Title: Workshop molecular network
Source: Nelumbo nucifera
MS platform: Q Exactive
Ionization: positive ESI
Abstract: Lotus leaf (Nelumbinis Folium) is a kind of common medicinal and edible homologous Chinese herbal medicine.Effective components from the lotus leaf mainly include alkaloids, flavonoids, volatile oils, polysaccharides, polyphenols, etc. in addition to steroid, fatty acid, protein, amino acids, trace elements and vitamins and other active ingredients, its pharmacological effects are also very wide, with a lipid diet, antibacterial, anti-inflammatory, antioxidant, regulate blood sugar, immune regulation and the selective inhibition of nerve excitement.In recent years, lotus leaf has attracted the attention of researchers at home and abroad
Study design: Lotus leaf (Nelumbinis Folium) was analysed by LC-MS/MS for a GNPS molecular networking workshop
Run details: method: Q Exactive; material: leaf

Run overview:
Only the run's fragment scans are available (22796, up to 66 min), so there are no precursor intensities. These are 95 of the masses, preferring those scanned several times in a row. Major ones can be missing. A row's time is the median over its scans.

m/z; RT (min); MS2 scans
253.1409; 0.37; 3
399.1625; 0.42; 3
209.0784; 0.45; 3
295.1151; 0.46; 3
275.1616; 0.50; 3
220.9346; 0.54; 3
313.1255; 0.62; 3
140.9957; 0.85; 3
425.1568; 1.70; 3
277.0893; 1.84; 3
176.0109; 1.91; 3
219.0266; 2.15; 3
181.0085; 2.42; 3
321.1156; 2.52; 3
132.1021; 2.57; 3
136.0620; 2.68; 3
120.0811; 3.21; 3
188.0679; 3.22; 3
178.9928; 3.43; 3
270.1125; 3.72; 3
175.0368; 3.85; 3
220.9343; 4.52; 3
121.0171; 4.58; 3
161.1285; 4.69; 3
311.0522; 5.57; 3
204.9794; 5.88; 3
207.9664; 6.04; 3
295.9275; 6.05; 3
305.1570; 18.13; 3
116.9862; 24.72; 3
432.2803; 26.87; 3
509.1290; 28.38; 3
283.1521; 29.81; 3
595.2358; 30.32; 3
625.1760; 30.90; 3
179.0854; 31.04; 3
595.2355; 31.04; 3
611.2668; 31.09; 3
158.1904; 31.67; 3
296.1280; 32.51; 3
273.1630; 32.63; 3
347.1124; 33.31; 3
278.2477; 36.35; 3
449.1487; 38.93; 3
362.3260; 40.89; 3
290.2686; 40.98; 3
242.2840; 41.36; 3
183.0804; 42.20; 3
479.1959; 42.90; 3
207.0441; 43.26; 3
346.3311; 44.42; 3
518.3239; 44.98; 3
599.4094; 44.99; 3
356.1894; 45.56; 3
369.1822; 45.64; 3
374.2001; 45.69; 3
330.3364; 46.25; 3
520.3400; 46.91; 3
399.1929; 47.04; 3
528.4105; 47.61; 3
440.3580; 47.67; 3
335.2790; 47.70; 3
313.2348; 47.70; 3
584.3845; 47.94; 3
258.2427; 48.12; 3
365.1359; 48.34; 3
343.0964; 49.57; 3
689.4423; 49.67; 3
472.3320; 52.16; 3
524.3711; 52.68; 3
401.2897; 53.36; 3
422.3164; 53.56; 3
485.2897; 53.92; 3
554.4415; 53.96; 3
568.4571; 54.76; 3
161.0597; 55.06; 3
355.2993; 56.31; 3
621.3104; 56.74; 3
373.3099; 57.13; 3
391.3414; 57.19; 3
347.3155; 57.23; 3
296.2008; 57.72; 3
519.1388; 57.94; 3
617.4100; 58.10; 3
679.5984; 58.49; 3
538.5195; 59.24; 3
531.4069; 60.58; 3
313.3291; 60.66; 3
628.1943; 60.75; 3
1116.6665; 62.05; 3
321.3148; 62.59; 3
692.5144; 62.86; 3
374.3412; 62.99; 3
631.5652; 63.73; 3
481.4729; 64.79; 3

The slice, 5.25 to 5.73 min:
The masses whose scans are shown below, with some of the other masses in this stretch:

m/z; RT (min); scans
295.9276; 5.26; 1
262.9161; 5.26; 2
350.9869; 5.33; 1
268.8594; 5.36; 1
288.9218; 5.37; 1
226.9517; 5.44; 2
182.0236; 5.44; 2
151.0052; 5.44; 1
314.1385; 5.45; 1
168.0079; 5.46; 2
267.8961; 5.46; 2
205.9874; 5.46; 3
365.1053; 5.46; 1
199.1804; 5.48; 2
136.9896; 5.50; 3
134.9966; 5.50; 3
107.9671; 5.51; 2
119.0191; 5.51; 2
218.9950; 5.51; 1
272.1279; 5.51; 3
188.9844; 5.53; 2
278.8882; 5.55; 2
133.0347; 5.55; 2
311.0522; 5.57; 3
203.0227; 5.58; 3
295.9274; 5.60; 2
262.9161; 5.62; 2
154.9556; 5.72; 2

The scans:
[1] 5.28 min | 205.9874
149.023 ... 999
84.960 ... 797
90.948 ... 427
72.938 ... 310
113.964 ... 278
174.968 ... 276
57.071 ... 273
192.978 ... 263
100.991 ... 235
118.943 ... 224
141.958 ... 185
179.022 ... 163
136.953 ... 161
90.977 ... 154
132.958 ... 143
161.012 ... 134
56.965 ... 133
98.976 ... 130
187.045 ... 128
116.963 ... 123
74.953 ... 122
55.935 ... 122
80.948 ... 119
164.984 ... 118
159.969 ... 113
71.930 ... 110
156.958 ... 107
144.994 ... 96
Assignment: No confident match or formula.

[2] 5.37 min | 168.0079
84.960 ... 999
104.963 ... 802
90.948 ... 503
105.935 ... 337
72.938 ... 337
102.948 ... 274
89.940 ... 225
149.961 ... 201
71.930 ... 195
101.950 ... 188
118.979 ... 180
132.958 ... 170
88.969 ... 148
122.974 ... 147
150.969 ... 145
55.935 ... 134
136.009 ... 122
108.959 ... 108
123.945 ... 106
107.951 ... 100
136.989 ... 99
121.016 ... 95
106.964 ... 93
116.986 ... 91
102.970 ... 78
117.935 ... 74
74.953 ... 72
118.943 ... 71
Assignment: Likely inorganic or metal-containing ion. Estimated probability 0.80.

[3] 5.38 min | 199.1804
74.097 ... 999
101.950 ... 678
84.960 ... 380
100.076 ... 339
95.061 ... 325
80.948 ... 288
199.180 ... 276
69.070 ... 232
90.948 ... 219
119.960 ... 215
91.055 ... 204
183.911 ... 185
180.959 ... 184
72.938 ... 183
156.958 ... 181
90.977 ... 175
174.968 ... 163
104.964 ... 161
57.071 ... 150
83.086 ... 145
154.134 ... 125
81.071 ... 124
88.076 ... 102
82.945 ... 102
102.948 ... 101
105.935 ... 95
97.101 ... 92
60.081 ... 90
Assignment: Ion formula probably C11H23N2O+. This spectrum alone may not be enough to confirm it.

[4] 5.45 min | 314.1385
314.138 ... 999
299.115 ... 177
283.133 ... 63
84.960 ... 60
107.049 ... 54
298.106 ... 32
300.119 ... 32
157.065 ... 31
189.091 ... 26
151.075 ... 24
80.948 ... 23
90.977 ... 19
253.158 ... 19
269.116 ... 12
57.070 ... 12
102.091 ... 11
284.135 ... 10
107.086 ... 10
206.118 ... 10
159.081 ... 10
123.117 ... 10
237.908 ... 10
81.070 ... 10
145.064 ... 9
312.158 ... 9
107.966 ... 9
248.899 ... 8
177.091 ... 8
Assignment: Ion C18H20NO4+, likely [M+H]+ of C18H19NO4; structure open. Estimated probability 0.75.
Peaks: 57.070 C4H9+ | 81.070 C6H9+ | 102.091 C5H12NO+ | 107.049 C7H7O+ | 107.086 C8H11+ | 123.117 C9H15+ | 145.064 C10H9O+ | 151.075 C9H11O2+ | 157.065 C11H9O+ | 159.081 C11H11O+ | 177.091 C11H13O2+ | 189.091 C12H13O2+ | 206.118 C12H16NO2+ | 299.115 C17H17NO4+• | 314.138 C18H20NO4+ precursor

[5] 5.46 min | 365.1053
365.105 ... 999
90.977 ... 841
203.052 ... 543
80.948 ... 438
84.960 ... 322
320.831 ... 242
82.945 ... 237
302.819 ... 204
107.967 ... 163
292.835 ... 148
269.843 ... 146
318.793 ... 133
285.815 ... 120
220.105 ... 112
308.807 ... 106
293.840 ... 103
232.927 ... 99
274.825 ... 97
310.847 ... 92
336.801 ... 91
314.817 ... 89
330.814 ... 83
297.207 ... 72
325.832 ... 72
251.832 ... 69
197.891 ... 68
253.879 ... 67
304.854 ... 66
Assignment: Ion formula probably C12H22NaO11+. Much of the strong signal is not assigned to this ion.

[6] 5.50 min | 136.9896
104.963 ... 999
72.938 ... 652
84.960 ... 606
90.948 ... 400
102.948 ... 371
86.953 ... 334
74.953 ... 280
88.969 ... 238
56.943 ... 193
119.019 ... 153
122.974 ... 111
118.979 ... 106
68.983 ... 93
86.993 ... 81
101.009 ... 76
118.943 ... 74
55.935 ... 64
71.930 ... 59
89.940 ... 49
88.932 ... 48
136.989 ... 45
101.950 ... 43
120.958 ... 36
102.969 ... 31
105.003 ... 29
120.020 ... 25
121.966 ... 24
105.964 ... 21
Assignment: Likely inorganic or metal-containing ion. Estimated probability 0.80.

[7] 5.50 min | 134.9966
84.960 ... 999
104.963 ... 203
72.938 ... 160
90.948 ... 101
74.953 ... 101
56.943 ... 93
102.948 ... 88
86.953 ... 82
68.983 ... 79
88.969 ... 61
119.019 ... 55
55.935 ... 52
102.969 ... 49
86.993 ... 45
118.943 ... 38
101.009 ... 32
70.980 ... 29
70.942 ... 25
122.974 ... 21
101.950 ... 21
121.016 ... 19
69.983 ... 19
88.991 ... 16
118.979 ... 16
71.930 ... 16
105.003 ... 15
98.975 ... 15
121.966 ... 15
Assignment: Likely inorganic or metal-containing ion. Estimated probability 0.80.

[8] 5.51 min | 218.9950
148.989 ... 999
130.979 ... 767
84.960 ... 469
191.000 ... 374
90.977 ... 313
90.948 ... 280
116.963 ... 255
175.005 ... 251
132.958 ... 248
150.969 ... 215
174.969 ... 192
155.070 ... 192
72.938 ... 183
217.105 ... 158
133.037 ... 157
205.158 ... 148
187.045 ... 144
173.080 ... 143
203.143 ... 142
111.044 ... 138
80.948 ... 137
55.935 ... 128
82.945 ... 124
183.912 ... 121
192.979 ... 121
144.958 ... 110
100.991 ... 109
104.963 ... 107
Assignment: Probably not a sample metabolite as such: iron adduct ion, FeC6H11O5+. Estimated probability 0.94.

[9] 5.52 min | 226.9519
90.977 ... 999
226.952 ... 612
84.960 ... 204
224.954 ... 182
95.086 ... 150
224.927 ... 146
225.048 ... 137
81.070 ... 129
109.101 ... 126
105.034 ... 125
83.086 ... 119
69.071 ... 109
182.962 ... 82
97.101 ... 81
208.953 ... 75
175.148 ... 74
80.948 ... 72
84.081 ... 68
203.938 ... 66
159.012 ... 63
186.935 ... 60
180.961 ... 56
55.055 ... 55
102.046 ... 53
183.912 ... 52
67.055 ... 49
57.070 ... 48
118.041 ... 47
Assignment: Not annotated.

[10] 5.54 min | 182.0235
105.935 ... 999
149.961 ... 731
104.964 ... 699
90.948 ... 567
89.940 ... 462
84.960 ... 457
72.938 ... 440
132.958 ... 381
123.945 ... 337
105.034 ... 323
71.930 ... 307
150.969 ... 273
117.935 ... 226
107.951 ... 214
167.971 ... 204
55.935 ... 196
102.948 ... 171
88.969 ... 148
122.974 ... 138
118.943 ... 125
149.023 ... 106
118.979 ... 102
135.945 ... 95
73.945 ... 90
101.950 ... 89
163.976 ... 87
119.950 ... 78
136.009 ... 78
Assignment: Likely inorganic or metal-containing ion. Estimated probability 0.80.

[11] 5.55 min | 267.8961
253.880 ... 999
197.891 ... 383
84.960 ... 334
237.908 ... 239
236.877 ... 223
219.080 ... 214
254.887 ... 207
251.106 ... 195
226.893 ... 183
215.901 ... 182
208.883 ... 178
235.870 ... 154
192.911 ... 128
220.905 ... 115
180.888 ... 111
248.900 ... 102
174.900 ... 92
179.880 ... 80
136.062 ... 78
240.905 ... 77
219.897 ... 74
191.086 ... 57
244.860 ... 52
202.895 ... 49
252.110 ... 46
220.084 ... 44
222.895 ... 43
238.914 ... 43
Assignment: Likely inorganic or metal-containing ion. Estimated probability 0.80.

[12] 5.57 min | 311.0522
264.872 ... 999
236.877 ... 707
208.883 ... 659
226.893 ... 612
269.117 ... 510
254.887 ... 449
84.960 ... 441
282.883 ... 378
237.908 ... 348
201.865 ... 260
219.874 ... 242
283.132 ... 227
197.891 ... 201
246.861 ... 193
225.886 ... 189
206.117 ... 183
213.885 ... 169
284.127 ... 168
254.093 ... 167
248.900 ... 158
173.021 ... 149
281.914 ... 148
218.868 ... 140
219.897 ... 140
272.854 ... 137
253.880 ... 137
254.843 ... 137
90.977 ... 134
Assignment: Likely inorganic or metal-containing ion. Estimated probability 0.80.

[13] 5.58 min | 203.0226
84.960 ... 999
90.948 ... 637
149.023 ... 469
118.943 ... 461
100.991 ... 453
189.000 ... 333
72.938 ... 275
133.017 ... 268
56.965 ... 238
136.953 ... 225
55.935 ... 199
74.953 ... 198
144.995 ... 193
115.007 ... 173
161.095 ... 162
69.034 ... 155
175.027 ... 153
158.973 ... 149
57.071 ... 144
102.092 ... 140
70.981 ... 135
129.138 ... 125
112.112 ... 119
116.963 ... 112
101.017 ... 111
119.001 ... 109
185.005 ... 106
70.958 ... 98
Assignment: Probably not a sample metabolite as such: calcium adduct ion, CaC7H10NO2Na+. Estimated probability 0.62.

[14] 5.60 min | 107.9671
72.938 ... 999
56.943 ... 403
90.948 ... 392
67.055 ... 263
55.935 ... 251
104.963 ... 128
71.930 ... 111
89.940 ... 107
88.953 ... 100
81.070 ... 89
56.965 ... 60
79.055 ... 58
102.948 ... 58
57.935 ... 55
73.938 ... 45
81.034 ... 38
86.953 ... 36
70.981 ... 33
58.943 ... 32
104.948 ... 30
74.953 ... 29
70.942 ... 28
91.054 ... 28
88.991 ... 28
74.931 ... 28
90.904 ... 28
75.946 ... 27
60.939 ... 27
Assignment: Likely inorganic or metal-containing ion. Estimated probability 0.80.

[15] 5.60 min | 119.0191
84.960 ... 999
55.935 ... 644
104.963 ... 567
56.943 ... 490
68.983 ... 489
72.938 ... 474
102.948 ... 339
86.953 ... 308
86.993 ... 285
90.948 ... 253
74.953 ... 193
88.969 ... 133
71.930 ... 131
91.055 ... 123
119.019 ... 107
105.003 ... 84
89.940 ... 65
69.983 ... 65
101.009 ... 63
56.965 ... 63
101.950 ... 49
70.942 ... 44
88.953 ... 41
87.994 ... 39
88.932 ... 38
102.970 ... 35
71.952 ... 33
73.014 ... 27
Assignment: Likely inorganic or metal-containing ion. Estimated probability 0.80.

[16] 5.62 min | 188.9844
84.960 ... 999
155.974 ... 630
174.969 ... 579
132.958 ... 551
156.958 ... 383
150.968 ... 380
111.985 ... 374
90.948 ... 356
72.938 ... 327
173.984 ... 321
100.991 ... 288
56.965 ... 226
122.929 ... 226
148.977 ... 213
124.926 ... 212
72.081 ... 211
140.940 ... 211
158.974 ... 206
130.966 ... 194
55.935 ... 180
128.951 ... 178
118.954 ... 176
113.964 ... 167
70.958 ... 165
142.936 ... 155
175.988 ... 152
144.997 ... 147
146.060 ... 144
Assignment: Likely inorganic or metal-containing ion. Estimated probability 0.80.

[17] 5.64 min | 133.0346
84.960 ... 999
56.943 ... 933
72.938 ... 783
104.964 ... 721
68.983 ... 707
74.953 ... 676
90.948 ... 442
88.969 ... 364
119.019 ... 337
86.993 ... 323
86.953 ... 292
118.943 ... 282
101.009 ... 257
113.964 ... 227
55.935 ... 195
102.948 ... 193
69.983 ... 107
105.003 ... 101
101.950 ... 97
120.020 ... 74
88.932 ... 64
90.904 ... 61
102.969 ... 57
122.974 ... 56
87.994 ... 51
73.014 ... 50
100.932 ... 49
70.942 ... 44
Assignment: Precursor loses C2H4 to 105.003, CH4O to 101.009, C2H6O to 86.993.

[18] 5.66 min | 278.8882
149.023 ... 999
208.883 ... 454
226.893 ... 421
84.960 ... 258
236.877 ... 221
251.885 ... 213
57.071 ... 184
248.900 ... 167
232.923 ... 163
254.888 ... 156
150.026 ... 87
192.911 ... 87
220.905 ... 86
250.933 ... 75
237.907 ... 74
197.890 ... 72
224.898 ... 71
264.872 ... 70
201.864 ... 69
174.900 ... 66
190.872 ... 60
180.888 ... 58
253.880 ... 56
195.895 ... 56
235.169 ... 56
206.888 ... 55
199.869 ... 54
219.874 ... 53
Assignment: Likely inorganic or metal-containing ion. Estimated probability 0.80.

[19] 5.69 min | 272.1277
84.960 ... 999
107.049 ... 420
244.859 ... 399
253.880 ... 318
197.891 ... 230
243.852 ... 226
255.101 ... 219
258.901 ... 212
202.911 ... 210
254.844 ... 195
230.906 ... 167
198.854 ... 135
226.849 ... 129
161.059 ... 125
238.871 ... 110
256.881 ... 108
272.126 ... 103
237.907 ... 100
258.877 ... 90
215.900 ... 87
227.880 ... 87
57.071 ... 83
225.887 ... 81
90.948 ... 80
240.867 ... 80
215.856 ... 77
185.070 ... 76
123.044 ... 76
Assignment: The ion is C16H18NO3+. Much of the strong signal is not assigned to this ion.

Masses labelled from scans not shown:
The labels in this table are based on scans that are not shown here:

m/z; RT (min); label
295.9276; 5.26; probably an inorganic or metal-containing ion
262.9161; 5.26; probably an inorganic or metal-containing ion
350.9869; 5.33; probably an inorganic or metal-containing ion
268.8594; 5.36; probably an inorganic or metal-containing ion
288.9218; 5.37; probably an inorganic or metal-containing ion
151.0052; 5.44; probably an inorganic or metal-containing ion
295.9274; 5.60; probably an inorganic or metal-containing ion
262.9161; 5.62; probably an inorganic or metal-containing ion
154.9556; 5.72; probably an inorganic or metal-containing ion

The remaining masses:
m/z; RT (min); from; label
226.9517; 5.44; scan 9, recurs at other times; no label (perhaps background, or a peak's tail)
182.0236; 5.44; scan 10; probably an inorganic or metal-containing ion
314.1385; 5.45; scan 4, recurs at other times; probably C18H19NO4 [M+H]+ (perhaps background, or a peak's tail)
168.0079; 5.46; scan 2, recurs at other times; probably an inorganic or metal-containing ion (perhaps background, or a peak's tail)
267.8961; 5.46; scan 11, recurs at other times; probably an inorganic or metal-containing ion (perhaps background, or a peak's tail)
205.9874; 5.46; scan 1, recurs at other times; no label (perhaps background, or a peak's tail)
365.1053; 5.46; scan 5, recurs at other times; tentatively C12H22NaO11+ (the spectrum may be mixed) (perhaps background, or a peak's tail)
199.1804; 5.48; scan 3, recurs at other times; tentatively C11H23N2O+ (perhaps background, or a peak's tail)
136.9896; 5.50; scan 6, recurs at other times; probably an inorganic or metal-containing ion (perhaps background, or a peak's tail)
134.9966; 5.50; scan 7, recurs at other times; probably an inorganic or metal-containing ion (perhaps background, or a peak's tail)
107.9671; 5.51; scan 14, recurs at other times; probably an inorganic or metal-containing ion (perhaps background, or a peak's tail)
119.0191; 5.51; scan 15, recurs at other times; probably an inorganic or metal-containing ion (perhaps background, or a peak's tail)
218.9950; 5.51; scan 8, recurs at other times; probably an iron adduct ion (perhaps background, or a peak's tail)
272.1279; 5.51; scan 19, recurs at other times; probably C16H18NO3+ (the spectrum may be mixed) (perhaps background, or a peak's tail)
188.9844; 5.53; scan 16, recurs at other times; probably an inorganic or metal-containing ion (perhaps background, or a peak's tail)
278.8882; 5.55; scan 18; probably an inorganic or metal-containing ion
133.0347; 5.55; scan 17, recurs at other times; no label (perhaps background, or a peak's tail)
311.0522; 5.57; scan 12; probably an inorganic or metal-containing ion
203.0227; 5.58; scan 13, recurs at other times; probably a calcium adduct ion (perhaps background, or a peak's tail)